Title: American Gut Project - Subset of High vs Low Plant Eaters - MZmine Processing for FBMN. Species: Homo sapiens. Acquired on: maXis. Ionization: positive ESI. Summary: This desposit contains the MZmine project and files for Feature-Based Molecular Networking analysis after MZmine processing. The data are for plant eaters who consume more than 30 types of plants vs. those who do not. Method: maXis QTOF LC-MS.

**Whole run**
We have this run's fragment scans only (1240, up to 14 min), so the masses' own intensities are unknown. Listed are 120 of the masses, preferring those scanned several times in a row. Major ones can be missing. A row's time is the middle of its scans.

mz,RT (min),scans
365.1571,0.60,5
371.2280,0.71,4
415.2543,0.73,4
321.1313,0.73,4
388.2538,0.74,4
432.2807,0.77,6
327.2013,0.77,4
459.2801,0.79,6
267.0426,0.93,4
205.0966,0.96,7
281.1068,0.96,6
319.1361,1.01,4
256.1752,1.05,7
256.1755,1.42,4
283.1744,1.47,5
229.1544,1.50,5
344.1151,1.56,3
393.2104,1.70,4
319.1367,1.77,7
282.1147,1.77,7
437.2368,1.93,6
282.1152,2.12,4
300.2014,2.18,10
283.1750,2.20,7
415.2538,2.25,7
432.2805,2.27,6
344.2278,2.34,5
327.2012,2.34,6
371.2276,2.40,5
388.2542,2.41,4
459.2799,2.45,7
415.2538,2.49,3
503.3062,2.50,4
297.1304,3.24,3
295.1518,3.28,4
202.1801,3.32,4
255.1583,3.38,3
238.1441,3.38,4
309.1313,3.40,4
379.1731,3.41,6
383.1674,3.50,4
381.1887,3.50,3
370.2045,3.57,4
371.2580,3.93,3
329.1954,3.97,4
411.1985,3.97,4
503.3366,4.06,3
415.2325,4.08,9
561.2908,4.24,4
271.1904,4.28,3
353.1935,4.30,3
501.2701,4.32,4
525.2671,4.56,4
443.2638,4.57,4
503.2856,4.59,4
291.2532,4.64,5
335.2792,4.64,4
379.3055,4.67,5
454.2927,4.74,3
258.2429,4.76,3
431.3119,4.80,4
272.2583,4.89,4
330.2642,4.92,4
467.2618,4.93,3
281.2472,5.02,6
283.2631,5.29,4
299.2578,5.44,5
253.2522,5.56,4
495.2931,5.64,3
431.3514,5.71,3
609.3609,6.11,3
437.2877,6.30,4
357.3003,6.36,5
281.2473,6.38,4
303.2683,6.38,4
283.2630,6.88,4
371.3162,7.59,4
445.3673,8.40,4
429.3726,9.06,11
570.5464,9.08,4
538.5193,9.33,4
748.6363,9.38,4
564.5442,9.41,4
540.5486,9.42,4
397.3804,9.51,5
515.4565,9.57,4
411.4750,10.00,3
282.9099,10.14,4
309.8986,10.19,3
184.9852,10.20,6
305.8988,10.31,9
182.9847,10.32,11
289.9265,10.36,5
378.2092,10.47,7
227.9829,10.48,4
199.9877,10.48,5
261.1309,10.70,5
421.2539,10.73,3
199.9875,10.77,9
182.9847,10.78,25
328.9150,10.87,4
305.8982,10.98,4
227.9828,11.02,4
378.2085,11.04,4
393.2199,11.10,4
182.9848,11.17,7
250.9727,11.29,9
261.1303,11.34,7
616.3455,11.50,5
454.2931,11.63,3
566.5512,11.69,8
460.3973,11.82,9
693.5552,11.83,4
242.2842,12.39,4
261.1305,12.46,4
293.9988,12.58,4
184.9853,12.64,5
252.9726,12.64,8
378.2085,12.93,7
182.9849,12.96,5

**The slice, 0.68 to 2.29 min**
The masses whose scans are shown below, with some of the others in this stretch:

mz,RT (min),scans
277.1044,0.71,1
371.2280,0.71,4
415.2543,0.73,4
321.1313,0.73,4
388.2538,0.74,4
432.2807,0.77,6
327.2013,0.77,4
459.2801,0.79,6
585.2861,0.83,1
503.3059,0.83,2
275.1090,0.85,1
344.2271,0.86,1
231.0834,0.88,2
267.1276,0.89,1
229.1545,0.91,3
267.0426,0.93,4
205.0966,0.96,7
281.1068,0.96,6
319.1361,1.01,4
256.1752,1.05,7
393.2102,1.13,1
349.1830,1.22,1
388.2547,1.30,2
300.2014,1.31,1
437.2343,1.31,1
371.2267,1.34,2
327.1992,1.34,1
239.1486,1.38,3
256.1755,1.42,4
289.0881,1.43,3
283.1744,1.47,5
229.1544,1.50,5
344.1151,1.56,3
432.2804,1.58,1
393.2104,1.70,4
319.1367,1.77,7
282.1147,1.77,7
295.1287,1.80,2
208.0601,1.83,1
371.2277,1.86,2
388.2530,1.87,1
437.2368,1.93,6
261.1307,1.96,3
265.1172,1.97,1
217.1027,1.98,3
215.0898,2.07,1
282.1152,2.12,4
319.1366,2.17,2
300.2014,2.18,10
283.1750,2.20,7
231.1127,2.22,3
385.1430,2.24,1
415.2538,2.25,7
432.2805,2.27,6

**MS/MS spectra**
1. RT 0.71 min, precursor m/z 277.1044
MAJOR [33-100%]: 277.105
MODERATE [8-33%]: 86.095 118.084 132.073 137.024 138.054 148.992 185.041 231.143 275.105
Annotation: By mass alone: 138.054 C7H8NO2+.

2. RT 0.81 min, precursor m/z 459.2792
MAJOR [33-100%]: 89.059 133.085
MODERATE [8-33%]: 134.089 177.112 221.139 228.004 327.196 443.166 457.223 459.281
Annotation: Composition C20H43O11+; not identified further. Likely class: Organooxygen compounds. Possibly formed in the source.
Peak formulas, by exact mass: m/z 459.281 precursor; m/z 177.112 C8H17O4+; m/z 133.085 C6H13O3+; m/z 89.059 C4H9O2+

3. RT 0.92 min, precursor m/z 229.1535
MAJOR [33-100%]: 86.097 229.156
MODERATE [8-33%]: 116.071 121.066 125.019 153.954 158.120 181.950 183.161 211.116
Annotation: Unknown.

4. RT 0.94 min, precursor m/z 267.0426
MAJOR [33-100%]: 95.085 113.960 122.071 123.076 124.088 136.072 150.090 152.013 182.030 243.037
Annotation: Unknown.

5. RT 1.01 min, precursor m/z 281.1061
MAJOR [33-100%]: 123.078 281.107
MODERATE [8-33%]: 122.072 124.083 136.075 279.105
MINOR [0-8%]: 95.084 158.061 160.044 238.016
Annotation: By mass alone: 136.075 C8H10NO+.

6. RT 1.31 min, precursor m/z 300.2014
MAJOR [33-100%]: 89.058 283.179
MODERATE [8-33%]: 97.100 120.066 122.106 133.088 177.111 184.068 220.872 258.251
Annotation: Best ion formula, uncertain: C12H30NO7+. This ion alone may not settle the call.

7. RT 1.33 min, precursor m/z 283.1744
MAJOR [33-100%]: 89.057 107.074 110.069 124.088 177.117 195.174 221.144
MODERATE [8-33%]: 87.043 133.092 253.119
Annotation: Best ion formula, uncertain: C12H27O7+. This scan alone may not settle the call. Much of the strong signal is not assigned to this ion.

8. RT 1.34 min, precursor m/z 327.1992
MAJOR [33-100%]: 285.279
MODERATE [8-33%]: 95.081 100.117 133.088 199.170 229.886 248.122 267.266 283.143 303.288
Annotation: Best ion formula, uncertain: C18H31O3S+. This spectrum alone may not be enough to confirm it. Much of the strong signal is not assigned to this ion.

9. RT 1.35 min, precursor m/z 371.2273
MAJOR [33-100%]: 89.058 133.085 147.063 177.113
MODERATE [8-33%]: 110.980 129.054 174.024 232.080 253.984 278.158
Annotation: Best ion formula, uncertain: C16H35O9+. Much of the strong signal is not assigned to this ion.

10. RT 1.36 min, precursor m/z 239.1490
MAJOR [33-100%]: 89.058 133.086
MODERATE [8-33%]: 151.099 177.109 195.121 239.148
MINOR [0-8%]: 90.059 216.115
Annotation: Composition C10H23O6+; not identified further. This scan alone may not settle the call. Much of the strong signal is not assigned to this ion.

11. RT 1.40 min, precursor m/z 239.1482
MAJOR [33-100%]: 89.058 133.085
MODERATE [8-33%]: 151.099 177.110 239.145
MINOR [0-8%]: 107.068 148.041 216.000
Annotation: Likely pentaethylene glycol, OCCOCCOCCOCCOCCO (C10H22O6, [M+H]+). Likely class: Organooxygen compounds. This scan alone may not settle the call.
Peak formulas, by exact mass: m/z 239.145 precursor; m/z 133.085 C6H13O3+ (*CCOCCOCCO); m/z 89.058 C4H9O2+ (*CCOCCO)
Chance of each structure for C10H22O6 [M+H]+: pentaethylene glycol, OCCOCCOCCOCCOCCO (0.86); other (0.14)

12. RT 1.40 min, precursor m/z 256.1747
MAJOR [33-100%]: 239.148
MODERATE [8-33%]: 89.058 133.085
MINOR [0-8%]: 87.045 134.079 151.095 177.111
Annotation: Appears at about the same time as scan 11, and the two masses fit one molecule, C10H22O6, as [M+H]+ there and [M+NH4]+ here. That would make the ion C10H26NO6+.
Peak formulas, by exact mass: m/z 239.148 C10H23O6+ (NH3 lost); m/z 177.111 C8H17O4+; m/z 151.095 C6H15O4+ (C4H11NO2 lost); m/z 133.085 C6H13O3+

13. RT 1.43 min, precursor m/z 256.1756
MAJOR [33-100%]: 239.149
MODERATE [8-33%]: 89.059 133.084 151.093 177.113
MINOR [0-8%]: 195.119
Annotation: Elutes with scan 11, and the two masses fit one molecule, C10H22O6, as [M+H]+ there and [M+NH4]+ here. So this ion is probably C10H26NO6+.

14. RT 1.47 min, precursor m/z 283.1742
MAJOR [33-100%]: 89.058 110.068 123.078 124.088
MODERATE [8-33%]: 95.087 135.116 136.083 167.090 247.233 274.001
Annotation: Best ion formula, uncertain: C12H27O7+. This scan alone may not settle the call. Much of the strong signal is not assigned to this ion.

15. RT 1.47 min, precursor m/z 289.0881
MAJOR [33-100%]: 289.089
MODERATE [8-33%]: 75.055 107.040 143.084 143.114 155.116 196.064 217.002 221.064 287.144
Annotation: By mass alone: 75.055 C2H7N2O+.

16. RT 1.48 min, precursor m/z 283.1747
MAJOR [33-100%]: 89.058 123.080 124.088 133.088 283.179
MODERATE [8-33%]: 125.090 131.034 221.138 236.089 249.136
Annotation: Best ion formula, uncertain: C12H27O7+. This scan alone may not settle the call. Much of the strong signal is not assigned to this ion.

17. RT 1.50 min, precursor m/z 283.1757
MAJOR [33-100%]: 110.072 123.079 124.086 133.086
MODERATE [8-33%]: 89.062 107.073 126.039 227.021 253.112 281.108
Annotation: Best ion formula, uncertain: C12H27O7+. This scan alone may not settle the call. Much of the strong signal is not assigned to this ion.

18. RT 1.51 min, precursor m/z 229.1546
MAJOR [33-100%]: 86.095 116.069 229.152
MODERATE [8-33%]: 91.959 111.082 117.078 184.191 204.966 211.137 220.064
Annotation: C11H21N2O3+; most likely C11H20N2O3 as [M+H]+. No structure assigned. Likely class: Carboxylic acids and derivatives.
Peak formulas, by exact mass: m/z 229.152 precursor; m/z 116.069 C5H10NO2+ (C6H11NO lost); m/z 86.095 C5H12N+ (C6H9NO3 lost)
Chance of each structure for C11H20N2O3 [M+H]+: H-Ile-Pro-OH, CCC(C)C(N)C(=O)N1CCCC1C(=O)O (0.13); Leucylproline, CC(C)CC(N)C(=O)N1CCCC1C(=O)O (0.11); other (0.76)

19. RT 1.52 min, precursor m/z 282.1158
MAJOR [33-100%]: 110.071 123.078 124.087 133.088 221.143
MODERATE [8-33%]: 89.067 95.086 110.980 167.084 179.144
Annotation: Unassigned.

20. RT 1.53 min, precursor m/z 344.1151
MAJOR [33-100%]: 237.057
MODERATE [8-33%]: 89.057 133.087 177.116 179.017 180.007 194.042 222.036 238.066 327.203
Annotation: Unknown.

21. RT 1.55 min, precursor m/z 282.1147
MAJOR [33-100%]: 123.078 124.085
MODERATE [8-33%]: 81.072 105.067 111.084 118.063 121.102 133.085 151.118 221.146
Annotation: No annotation.

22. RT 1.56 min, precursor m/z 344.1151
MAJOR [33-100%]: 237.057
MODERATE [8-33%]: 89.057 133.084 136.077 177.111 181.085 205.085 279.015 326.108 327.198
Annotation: Ranked ion formulas (unconfirmed): C15H22NO6S+, score 0.10.

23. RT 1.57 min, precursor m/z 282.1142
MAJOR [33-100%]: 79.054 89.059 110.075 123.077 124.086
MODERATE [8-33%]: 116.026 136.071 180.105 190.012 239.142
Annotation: By mass alone: 89.059 C4H9O2+, 79.054 C6H7+.

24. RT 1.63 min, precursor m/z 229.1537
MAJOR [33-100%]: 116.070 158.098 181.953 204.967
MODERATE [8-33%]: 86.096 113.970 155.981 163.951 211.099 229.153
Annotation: Best ion formula, uncertain: C11H21N2O3+. This scan alone may not settle the call. Much of the strong signal is not assigned to this ion.

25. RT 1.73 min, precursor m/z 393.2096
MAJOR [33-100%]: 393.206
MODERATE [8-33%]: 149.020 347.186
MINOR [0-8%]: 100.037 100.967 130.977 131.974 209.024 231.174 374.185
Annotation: Best ion formula, uncertain: C16H34NaO9+. This ion alone may not settle the call.

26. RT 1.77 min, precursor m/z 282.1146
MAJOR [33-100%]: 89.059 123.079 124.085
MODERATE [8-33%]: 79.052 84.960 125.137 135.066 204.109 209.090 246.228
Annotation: By mass alone: 135.066 C6H7N4+, 89.059 C4H9O2+.

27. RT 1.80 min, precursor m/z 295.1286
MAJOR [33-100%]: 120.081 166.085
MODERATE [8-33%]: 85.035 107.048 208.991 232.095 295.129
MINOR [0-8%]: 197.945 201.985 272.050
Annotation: [M+H]+ of C14H18N2O5; best candidate, uncertain: Glutamylphenylalanine, NC(CCC(=O)NC(Cc1ccccc1)C(=O)O)C(=O)O. Likely class: Carboxylic acids and derivatives.
Peak formulas, by exact mass: m/z 295.129 precursor; m/z 232.095 C13H14NO3+ (CH5NO2 lost); m/z 166.085 C9H12NO2+ (C5H7NO3 lost); m/z 107.048 C7H7O+ (C7H12N2O4 lost)
Chance of each structure for C14H18N2O5 [M+H]+: Glutamylphenylalanine, NC(CCC(=O)NC(Cc1ccccc1)C(=O)O)C(=O)O (0.56); other (0.44)

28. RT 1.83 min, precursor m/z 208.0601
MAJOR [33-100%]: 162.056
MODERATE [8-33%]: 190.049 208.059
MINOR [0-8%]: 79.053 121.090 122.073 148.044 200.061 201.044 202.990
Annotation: Composition C10H10NO4+; not identified further. This ion alone may not settle the call.

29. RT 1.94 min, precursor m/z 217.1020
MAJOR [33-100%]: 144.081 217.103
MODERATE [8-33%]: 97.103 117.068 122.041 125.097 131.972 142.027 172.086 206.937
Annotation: Not annotated.

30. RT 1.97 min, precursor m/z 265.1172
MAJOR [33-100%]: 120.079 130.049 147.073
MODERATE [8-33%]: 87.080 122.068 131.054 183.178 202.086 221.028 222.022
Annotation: Best ion formula, uncertain: C13H17N2O4+. This scan alone may not settle the call. Much of the strong signal is not assigned to this ion.

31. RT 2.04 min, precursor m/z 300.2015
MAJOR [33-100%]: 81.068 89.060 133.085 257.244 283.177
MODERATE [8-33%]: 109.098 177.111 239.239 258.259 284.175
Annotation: Best ion formula, uncertain: C12H30NO7+. Much of the strong signal is not assigned to this ion.

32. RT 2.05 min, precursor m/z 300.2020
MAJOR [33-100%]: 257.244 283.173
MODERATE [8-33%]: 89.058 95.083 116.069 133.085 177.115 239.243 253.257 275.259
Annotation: Best ion formula, uncertain: C12H30NO7+. This scan alone may not settle the call. Much of the strong signal is not assigned to this ion.

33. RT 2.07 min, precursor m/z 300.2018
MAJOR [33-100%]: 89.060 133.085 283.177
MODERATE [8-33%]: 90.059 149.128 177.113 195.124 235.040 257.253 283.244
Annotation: Best ion formula, uncertain: C12H30NO7+. This scan alone may not settle the call.

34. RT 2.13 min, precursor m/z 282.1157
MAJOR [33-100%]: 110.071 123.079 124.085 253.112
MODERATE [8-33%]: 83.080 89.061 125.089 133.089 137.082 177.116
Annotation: By mass alone: 110.071 C5H8N3+.

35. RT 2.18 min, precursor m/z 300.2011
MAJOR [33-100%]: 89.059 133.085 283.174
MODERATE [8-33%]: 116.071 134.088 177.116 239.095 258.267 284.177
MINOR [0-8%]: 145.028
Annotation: [M+NH4]+ of C12H26O7; best candidate, uncertain: Hexaethylene glycol, OCCOCCOCCOCCOCCOCCO.
Peak formulas, by exact mass: m/z 283.174 C12H27O7+ (NH3 lost); m/z 133.085 C6H13O3+; m/z 89.059 C4H9O2+
Chance of each structure for C12H26O7 [M+NH4]+: Hexaethylene glycol, OCCOCCOCCOCCOCCOCCO (0.56); other (0.44)

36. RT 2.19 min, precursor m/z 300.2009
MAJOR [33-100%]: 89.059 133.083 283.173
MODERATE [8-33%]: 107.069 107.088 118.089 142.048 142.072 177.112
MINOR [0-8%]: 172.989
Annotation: [M+NH4]+ of C12H26O7; best candidate, uncertain: Hexaethylene glycol, OCCOCCOCCOCCOCCOCCO. This scan alone may not settle the call.
Peak formulas, by exact mass: m/z 283.173 C12H27O7+ (NH3 lost); m/z 89.059 C4H9O2+
Chance of each structure for C12H26O7 [M+NH4]+: Hexaethylene glycol, OCCOCCOCCOCCOCCOCCO (0.52); other (0.48)

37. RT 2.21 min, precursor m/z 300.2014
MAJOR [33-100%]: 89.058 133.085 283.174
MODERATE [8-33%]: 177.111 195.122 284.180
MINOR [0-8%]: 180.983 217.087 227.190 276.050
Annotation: [M+NH4]+ of C12H26O7; best candidate, uncertain: Hexaethylene glycol, OCCOCCOCCOCCOCCOCCO.
Peak formulas, by exact mass: m/z 283.174 C12H27O7+ (NH3 lost); m/z 195.122 C8H19O5+ (C4H11NO2 lost); m/z 133.085 C6H13O3+; m/z 89.058 C4H9O2+
Chance of each structure for C12H26O7 [M+NH4]+: Hexaethylene glycol, OCCOCCOCCOCCOCCOCCO (0.56); other (0.44)

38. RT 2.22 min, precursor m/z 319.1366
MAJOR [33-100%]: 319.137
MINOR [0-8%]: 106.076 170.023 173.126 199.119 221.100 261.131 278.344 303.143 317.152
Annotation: No annotation.

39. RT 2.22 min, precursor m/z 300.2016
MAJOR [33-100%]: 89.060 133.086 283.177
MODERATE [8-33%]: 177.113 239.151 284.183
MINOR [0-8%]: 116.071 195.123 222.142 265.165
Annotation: Best ion formula, uncertain: C12H30NO7+. This scan alone may not settle the call.

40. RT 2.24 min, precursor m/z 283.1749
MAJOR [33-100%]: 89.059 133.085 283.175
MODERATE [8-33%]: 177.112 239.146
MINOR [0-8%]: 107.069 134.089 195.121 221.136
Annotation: Elutes with scan 35, and the two masses fit one molecule, C12H26O7, as [M+NH4]+ there and [M+H]+ here. C12H26O7, seen as [M+H]+. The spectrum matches Hexaethylene glycol, OCCOCCOCCOCCOCCOCCO (MSI level 2). A positional isomer or stereoisomer could give the same spectrum. Compound class: Organooxygen compounds.
Peak formulas, by exact mass: m/z 283.175 precursor; m/z 195.121 C8H19O5+ (*OCCOCCOCCOCCO); m/z 133.085 C6H13O3+ (*CCOCCOCCO); m/z 89.059 C4H9O2+ (*CCOCCO)

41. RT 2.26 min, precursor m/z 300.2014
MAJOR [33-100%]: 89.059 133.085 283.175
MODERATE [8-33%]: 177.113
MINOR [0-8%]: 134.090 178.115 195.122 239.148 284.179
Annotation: Appears at about the same time as scan 40, and the two masses fit one molecule, C12H26O7, as [M+H]+ there and [M+NH4]+ here. That would make the ion C12H30NO7+.

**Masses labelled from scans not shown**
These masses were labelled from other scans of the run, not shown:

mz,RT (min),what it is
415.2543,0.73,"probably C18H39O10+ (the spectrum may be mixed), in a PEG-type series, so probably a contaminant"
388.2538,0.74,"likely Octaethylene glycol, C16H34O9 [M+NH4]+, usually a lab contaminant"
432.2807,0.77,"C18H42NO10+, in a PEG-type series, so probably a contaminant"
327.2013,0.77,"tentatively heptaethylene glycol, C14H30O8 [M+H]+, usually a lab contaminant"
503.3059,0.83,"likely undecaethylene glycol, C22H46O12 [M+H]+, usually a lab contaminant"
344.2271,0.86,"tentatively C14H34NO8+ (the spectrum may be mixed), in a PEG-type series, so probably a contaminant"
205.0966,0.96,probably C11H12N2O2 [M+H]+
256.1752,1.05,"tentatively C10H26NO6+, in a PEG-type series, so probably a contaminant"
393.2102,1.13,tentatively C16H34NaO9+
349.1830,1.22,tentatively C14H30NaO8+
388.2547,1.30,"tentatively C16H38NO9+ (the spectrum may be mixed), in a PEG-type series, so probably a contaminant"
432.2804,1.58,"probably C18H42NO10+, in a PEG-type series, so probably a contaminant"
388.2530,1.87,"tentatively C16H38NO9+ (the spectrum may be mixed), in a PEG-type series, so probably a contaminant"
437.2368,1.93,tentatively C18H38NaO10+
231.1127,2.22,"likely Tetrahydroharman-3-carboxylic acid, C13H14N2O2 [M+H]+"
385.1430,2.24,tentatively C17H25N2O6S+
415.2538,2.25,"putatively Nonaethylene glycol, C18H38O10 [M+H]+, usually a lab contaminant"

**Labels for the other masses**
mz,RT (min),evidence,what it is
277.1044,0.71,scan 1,no label
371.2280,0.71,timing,"probably [M+H]+ of the molecule that gives 388.2538 (likely Octaethylene glycol), usually a lab contaminant"
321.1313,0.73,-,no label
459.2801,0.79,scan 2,"C20H43O11+, in a PEG-type series, so probably a contaminant"
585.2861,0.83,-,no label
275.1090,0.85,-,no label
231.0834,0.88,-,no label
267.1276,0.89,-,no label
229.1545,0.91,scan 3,no label
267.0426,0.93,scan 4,no label
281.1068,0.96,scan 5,no label
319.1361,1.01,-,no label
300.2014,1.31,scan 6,"tentatively C12H30NO7+, in a PEG-type series, so probably a contaminant"
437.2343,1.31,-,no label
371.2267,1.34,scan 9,tentatively C16H35O9+ (the spectrum may be mixed)
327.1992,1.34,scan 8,tentatively C18H31O3S+ (the spectrum may be mixed)
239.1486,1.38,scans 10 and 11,"likely pentaethylene glycol, C10H22O6 [M+H]+, usually a lab contaminant"
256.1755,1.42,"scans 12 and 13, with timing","probably [M+NH4]+ of the molecule that gives 239.1486 (likely pentaethylene glycol), usually a lab contaminant"
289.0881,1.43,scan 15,no label
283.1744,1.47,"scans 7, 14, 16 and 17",tentatively C12H27O7+ (the spectrum may be mixed)
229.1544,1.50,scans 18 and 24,probably C11H20N2O3 [M+H]+
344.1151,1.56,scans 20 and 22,no label
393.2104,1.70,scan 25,tentatively C16H34NaO9+
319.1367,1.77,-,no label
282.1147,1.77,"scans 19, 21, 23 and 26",no label
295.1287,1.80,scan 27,"tentatively Glutamylphenylalanine, C14H18N2O5 [M+H]+"
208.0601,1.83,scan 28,probably C10H10NO4+
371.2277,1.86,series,"probably a PEG-type polymer or detergent, one of a series 44.026 Da apart in neutral mass"
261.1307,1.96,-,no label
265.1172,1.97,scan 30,tentatively C13H17N2O4+ (the spectrum may be mixed)
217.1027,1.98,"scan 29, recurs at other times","no label (perhaps background, or a peak's tail)"
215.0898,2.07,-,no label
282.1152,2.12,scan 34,no label
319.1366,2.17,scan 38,no label
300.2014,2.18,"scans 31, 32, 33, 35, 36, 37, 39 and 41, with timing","probably [M+NH4]+ of the molecule that gives 283.1750 (putatively Hexaethylene glycol), usually a lab contaminant"
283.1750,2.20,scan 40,"putatively Hexaethylene glycol, C12H26O7 [M+H]+, usually a lab contaminant"
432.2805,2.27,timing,"probably [M+NH4]+ of the molecule that gives 415.2538 (putatively Nonaethylene glycol), usually a lab contaminant"

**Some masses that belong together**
- At 0.74 min, 2 masses probably come from one molecule, likely Octaethylene glycol (C16H34O9), usually a lab contaminant: 388.2538 [M+NH4]+ and 371.2280 [M+H]+.
- At 1.38 min, 2 masses probably come from one molecule, likely pentaethylene glycol (C10H22O6), usually a lab contaminant: 239.1486 [M+H]+ and 256.1755 [M+NH4]+.
- At 2.20 min, 2 masses probably come from one molecule, putatively Hexaethylene glycol (C12H26O7), usually a lab contaminant: 283.1750 [M+H]+ and 300.2014 [M+NH4]+.
- At 2.25 min, 2 masses probably come from one molecule, putatively Nonaethylene glycol (C18H38O10), usually a lab contaminant: 415.2538 [M+H]+ and 432.2805 [M+NH4]+.